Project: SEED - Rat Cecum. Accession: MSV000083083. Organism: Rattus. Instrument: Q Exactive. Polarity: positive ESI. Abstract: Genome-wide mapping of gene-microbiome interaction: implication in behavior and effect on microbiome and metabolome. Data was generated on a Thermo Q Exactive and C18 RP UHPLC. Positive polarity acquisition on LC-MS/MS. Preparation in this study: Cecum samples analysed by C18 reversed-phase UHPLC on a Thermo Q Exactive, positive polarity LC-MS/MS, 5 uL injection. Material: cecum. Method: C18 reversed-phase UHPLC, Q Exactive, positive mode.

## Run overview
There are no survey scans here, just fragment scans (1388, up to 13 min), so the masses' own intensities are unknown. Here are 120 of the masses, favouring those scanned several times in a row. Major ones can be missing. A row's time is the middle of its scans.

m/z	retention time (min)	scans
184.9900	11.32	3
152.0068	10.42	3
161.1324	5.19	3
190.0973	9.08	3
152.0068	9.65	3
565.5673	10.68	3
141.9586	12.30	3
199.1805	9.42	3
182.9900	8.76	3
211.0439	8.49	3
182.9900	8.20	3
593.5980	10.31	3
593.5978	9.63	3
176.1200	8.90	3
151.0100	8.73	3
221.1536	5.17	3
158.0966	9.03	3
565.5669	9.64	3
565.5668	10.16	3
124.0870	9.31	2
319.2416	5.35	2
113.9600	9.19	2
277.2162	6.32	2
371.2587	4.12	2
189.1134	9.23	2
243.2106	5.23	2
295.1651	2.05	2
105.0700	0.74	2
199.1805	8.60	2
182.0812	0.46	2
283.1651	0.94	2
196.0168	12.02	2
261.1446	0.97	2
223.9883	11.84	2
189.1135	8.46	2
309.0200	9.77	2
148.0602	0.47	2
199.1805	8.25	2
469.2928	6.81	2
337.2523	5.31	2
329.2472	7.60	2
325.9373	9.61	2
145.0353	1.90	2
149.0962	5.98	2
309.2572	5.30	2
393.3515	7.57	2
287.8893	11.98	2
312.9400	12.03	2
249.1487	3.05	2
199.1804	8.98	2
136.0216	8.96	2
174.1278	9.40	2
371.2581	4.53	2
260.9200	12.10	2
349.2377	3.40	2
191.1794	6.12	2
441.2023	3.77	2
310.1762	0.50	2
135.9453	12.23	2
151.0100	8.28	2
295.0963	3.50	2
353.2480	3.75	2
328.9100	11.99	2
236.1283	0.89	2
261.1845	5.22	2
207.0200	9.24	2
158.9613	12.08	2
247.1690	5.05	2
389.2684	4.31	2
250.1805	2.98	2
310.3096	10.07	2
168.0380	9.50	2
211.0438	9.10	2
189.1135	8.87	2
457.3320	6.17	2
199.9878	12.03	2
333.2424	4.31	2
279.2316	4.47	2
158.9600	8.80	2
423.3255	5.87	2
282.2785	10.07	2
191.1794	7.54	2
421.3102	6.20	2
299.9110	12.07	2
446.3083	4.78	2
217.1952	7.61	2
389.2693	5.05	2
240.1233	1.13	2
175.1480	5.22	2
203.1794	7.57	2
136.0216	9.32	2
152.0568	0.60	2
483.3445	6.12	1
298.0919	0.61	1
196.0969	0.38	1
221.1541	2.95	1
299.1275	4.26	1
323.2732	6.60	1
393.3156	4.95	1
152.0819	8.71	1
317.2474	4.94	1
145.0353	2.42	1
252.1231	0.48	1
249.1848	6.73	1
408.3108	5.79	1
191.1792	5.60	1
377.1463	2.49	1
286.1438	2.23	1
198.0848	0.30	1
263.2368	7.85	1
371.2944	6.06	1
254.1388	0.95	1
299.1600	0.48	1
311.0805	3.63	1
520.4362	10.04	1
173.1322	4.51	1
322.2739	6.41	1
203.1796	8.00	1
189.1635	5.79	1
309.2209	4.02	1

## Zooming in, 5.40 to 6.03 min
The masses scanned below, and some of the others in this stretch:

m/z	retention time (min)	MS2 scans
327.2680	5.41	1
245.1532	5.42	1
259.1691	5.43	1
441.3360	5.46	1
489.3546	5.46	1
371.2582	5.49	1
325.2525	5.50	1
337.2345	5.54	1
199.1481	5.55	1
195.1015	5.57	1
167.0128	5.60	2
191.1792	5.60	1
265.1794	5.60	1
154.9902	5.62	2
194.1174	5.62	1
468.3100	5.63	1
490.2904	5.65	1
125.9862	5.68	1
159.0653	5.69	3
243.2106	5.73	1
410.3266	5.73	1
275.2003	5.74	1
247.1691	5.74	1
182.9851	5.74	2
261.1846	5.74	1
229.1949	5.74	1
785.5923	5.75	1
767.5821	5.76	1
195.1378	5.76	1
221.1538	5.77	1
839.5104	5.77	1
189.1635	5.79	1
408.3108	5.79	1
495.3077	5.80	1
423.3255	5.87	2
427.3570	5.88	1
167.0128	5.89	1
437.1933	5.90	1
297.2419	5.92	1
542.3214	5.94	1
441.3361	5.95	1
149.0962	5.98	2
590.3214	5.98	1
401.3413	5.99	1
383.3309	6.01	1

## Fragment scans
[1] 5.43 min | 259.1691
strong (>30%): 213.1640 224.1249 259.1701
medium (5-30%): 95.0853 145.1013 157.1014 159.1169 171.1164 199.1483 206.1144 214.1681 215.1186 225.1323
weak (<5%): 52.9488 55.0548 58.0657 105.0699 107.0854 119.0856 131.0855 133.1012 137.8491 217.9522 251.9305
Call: Tentative composition C17H23O2+.
Assigned peaks: 55.0548 = C4H7+ | 95.0853 = C7H11+ | 105.0699 = C8H9+ | 107.0854 = C8H11+ | 119.0856 = C9H11+ | 131.0855 = C10H11+ | 133.1012 = C10H13+ | 145.1013 = C11H13+ | 157.1014 = C12H13+ | 159.1169 = C12H15+ | 171.1164 = C13H15+ | 199.1483 = C15H19+ | 213.1640 = C16H21+ | 259.1701 = C17H23O2+ (precursor)
Possible structures (probability): C=C1CCC2C(OC(=O)C23CC3C)C2C(=C)CCC12 as [M+H]+ 8% | C=C1C(O)CCC2(C)CC3OC(=O)C4(CC4C)C3CC12 as [M+H-H2O]+ 6% | C=C1CCCC2(C)CC3OC(=O)C4(CC4C)C3CC12O as [M+H-H2O]+ 4% | none of these 82%

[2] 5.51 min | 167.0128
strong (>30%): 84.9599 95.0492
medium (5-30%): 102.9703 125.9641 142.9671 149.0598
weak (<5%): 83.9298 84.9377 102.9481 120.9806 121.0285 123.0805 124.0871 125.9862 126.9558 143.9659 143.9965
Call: Likely inorganic or metal-containing ion.

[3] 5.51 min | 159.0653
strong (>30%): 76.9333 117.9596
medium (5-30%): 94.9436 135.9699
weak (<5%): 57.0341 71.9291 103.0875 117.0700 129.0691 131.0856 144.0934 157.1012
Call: Likely inorganic or metal-containing ion.

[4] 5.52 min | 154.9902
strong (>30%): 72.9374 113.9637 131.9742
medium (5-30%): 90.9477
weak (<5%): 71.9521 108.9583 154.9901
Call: Likely inorganic or metal-containing ion.

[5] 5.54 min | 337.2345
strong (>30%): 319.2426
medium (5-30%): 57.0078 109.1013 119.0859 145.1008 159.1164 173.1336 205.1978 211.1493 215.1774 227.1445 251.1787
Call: Tentative composition C18H34NaO4+. Another ion of the same compound would help confirm this.

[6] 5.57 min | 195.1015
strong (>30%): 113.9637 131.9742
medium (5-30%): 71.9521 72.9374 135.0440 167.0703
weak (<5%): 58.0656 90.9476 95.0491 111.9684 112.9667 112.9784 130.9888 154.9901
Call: Likely formula C11H14O3 ([M+H]+, ion C11H15O3+). Much of the strong signal is not assigned to this ion.

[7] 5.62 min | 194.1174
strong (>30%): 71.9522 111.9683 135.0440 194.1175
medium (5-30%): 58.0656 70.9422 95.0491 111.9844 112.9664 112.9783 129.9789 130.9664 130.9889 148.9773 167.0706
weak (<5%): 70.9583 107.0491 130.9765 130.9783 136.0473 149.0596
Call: Likely formula C11H16NO2 ([M]+, ion C11H16NO2+).

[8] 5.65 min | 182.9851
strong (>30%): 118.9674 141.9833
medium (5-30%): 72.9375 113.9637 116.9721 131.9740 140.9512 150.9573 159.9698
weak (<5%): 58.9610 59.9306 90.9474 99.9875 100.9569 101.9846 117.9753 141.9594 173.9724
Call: Likely inorganic or metal-containing ion.

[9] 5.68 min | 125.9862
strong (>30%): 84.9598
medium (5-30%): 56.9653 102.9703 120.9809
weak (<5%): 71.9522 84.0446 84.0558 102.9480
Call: Likely calcium adduct ion: CaC3H4NO2+.

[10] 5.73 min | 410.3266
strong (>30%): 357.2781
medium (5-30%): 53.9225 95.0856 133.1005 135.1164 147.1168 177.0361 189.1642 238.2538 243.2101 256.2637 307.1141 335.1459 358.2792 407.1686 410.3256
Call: The ion is C24H44NO4+.
Assigned peaks: 95.0856 = C7H11+ | 133.1005 = C10H13+ | 135.1164 = C10H15+ | 147.1168 = C11H15+ | 189.1642 = C14H21+ | 238.2538 = C16H32N+ | 256.2637 = C16H34NO+ | 357.2781 = C24H37O2+ | 410.3256 = C24H44NO4+ (precursor)
Possible structures for C24H40O4 [M+NH4]+ (probability): CC(CCC(=O)O)C1CCC2C3CCC4CC(O)CCC4(C)C3C(O)CC12C 7% | 11beta,12beta-Dihydroxy-5beta-cholan-24-oic Acid, CC(CCC(=O)O)C1CCC2C3CCC4CCCCC4(C)C3C(O)C(O)C12C 5% | Hyodeoxycholic acid, CC(CCC(=O)O)C1CCC2C3CC(O)C4CC(O)CCC4(C)C3CCC12C 4% | Deoxycholic acid, CC(CCC(=O)O)C1CCC2C3CCC4CC(O)CCC4(C)C3CC(O)C12C 4% | ChenoDeoxyCholic acid, CC(CCC(=O)O)C1CCC2C3C(O)CC4CC(O)CCC4(C)C3CCC12C 3% | none of these 77%

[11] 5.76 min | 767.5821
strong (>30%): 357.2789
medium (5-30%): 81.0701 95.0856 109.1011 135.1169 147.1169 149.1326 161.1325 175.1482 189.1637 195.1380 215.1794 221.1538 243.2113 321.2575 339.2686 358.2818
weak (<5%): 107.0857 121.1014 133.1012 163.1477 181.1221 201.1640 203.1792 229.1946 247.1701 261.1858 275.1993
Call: Tentatively CC(CCC(=O)OC1CCC2(C)C(CCC3C2CC(O)C2(C)C(C(C)CCC(=O)O)CCC32)C1)C1CCC2C3CCC4CC(O)CCC4(C)C3CC(O)C12C or a related isomer (C48H78O7, [M+H]+).
Assigned peaks: 81.0701 = C6H9+ | 95.0856 = C7H11+ | 107.0857 = C8H11+ | 109.1011 = C8H13+ | 135.1169 = C10H15+ | 147.1169 = C11H15+ | 149.1326 = C11H17+ | 161.1325 = C12H17+ | 163.1477 = C12H19+ | 175.1482 = C13H19+ | 189.1637 = C14H21+ | 195.1380 = C12H19O2+ | 215.1794 = C16H23+ | 221.1538 = C14H21O2+ | 229.1946 = C17H25+ | 243.2113 = C18H27+ | 247.1701 = C16H23O2+ | 321.2575 = C24H33+ | 339.2686 = C24H35O+ | 357.2789 = C24H37O2+

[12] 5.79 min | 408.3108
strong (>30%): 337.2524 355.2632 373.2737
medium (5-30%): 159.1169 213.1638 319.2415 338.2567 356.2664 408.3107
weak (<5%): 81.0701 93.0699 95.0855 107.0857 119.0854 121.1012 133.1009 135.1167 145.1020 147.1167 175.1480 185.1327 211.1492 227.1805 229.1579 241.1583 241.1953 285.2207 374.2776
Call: Tentatively 7alpha-hydroxy-3-oxo-5beta-cholan-24-oate, CC(CCC(=O)O)C1CCC2C3C(O)CC4CC(=O)CCC4(C)C3CCC12C or a related isomer (C24H38O4, [M+NH4]+).
Assigned peaks: 95.0855 = C7H11+ | 147.1167 = C11H15+ | 159.1169 = C12H15+ | 213.1638 = C16H21+ | 319.2415 = C24H31+ | 337.2524 = C24H33O+ | 355.2632 = C24H35O2+ | 373.2737 = C24H37O3+ | 408.3107 = C24H42NO4+ (precursor)

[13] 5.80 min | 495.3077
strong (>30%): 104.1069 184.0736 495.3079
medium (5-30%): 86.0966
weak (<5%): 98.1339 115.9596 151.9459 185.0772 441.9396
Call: Small ions: 104.1069 C5H14NO+, 86.0966 C5H12N+. Commonly read as 104.1069 (choline), though other structures fit.

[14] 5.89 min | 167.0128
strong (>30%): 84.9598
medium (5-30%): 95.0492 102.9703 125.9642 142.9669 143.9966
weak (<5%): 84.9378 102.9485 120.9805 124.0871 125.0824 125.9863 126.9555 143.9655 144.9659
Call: Likely inorganic or metal-containing ion.

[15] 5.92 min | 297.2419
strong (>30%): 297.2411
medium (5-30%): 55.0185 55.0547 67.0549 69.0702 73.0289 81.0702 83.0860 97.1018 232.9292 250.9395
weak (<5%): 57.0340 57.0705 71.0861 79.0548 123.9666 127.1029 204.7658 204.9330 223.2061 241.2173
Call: Tentatively the lipid MG 15:1 (C18H34O4, [M+H-H2O]+).
Assigned peaks: 55.0185 = C3H3O+ | 55.0547 = C4H7+ | 57.0340 = C3H5O+ | 57.0705 = C4H9+ | 67.0549 = C5H7+ | 69.0702 = C5H9+ | 71.0861 = C5H11+ | 73.0289 = C3H5O2+ | 79.0548 = C6H7+ | 81.0702 = C6H9+ | 83.0860 = C6H11+ | 97.1018 = C7H13+ | 223.2061 = C15H27O+ | 241.2173 = C15H29O2+ | 297.2411 = C18H33O3+ (precursor)

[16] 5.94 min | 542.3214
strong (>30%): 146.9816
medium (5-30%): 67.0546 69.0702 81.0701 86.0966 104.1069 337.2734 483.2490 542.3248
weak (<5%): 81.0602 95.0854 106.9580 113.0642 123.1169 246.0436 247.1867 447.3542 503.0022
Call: Probably LPC 18:2, C26H50NO7P, as [M+Na]+.
Assigned peaks: 67.0546 = C5H7+ | 69.0702 = C5H9+ | 81.0701 = C6H9+ | 86.0966 = C5H12N+ | 95.0854 = C7H11+ | 104.1069 = C5H14NO+ | 123.1169 = C9H15+ | 146.9816 = C2H5NaO4P+ | 337.2734 = C21H37O3+ | 483.2490 = C23H41NaO7P+ | 542.3248 = C26H50NNaO7P+ (precursor)

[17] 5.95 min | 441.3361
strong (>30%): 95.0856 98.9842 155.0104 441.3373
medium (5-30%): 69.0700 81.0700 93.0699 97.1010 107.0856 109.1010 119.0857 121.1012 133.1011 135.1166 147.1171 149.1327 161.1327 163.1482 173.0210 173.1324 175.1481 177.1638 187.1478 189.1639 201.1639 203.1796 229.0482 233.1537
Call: The ion is C29H45O3+. A better scan would help confirm this.
Assigned peaks: 69.0700 = C5H9+ | 81.0700 = C6H9+ | 93.0699 = C7H9+ | 95.0856 = C7H11+ | 97.1010 = C7H13+ | 107.0856 = C8H11+ | 109.1010 = C8H13+ | 119.0857 = C9H11+ | 121.1012 = C9H13+ | 133.1011 = C10H13+ | 135.1166 = C10H15+ | 147.1171 = C11H15+ | 149.1327 = C11H17+ | 161.1327 = C12H17+ | 163.1482 = C12H19+ | 173.1324 = C13H17+ | 175.1481 = C13H19+ | 177.1638 = C13H21+ | 187.1478 = C14H19+ | 189.1639 = C14H21+ | 201.1639 = C15H21+ | 203.1796 = C15H23+ | 233.1537 = C15H21O2+ | 441.3373 = C29H45O3+ (precursor)

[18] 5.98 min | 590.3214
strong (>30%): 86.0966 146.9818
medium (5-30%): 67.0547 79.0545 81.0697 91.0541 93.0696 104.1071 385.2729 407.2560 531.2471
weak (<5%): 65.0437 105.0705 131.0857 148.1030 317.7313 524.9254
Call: Tentatively the lipid LPC 22:6 (C30H50NO7P, [M+Na]+).
Assigned peaks: 67.0547 = C5H7+ | 79.0545 = C6H7+ | 81.0697 = C6H9+ | 86.0966 = C5H12N+ | 91.0541 = C7H7+ | 93.0696 = C7H9+ | 104.1071 = C5H14NO+ | 105.0705 = C8H9+ | 131.0857 = C10H11+ | 146.9818 = C2H5NaO4P+ | 531.2471 = C27H41NaO7P+

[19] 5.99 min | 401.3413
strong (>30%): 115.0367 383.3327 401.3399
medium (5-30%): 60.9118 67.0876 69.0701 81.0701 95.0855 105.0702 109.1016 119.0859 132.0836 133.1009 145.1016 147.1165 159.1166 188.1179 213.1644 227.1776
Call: Tentative composition C27H45O2+. Likely class: Steroids and steroid derivatives.
Assigned peaks: 69.0701 = C5H9+ | 81.0701 = C6H9+ | 95.0855 = C7H11+ | 105.0702 = C8H9+ | 109.1016 = C8H13+ | 119.0859 = C9H11+ | 133.1009 = C10H13+ | 145.1016 = C11H13+ | 147.1165 = C11H15+ | 159.1166 = C12H15+ | 213.1644 = C16H21+ | 383.3327 = C27H43O+ | 401.3399 = C27H45O2+ (precursor)
Possible structures for C27H44O2 [M+H]+ (probability): 27alpha-Hydroxy-8-dehydrocholesterol, CC(CO)CCCC(C)C1CCC2C3=C(CCC21C)C1(C)CCC(O)CC1=CC3 14% | cholesta-5,7-dien-3beta,25-diol, CC(CCCC(C)(C)O)C1CCC2C3=CC=C4CC(O)CCC4(C)C3CCC21C 7% | cholesta-5,7-dien-3beta,24S-diol, CC(C)C(O)CCC(C)C1CCC2C3=CC=C4CC(O)CCC4(C)C3CCC21C 5% | none of these 74%

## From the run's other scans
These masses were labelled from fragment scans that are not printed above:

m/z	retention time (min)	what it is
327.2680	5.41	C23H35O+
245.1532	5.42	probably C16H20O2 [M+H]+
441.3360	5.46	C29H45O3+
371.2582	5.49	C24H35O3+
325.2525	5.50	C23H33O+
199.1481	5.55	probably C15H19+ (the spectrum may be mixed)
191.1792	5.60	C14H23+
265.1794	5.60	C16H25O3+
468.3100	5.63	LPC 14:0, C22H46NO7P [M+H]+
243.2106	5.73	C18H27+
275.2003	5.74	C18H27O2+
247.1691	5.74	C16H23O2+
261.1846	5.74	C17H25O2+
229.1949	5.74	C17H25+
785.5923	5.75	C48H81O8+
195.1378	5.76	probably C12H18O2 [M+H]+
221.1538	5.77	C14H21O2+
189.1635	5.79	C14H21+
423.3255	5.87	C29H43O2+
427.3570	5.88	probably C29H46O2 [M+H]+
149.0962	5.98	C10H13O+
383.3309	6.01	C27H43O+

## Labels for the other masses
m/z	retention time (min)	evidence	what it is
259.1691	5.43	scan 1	tentatively C17H23O2+
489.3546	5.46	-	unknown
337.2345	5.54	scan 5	tentatively C18H34NaO4+
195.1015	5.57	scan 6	probably C11H14O3 [M+H]+ (the spectrum may be mixed)
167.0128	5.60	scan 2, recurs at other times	probably an inorganic or metal-containing ion (perhaps background, or a peak's tail)
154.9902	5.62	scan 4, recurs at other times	probably an inorganic or metal-containing ion (perhaps background, or a peak's tail)
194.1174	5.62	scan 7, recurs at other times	probably C11H16NO2 [M]+ (perhaps background, or a peak's tail)
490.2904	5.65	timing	probably [M+Na]+ of the molecule that gives 468.3100 (LPC 14:0)
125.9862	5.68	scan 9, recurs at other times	probably a calcium adduct ion (perhaps background, or a peak's tail)
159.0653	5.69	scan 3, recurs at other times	probably an inorganic or metal-containing ion (perhaps background, or a peak's tail)
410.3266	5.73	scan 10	C24H44NO4+
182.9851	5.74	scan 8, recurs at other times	probably an inorganic or metal-containing ion (perhaps background, or a peak's tail)
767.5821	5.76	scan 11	tentatively CC(CCC(=O)OC1CCC2(C)C(CCC3C2CC(O)C2(C)C(C(C)CCC(=O)O)CCC32)C1)C1CCC2C3CCC4CC(O)CCC4(C)C3CC(O)C12C or an isomer, C48H78O7 [M+H]+
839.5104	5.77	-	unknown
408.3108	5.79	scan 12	tentatively 7alpha-hydroxy-3-oxo-5beta-cholan-24-oate or an isomer, C24H38O4 [M+NH4]+
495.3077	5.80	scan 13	unknown
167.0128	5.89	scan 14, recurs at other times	probably an inorganic or metal-containing ion (perhaps background, or a peak's tail)
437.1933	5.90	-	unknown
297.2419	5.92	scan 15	tentatively MG 15:1, C18H34O4 [M+H-H2O]+
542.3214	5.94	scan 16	likely LPC 18:2, C26H50NO7P [M+Na]+
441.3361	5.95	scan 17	probably C29H45O3+
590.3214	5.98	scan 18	tentatively LPC 22:6, C30H50NO7P [M+Na]+
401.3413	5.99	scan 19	tentatively C27H45O2+

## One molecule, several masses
- At 5.63 min, 2 masses probably come from one molecule, LPC 14:0 (C22H46NO7P): 468.3100 [M+H]+ and 490.2904 [M+Na]+.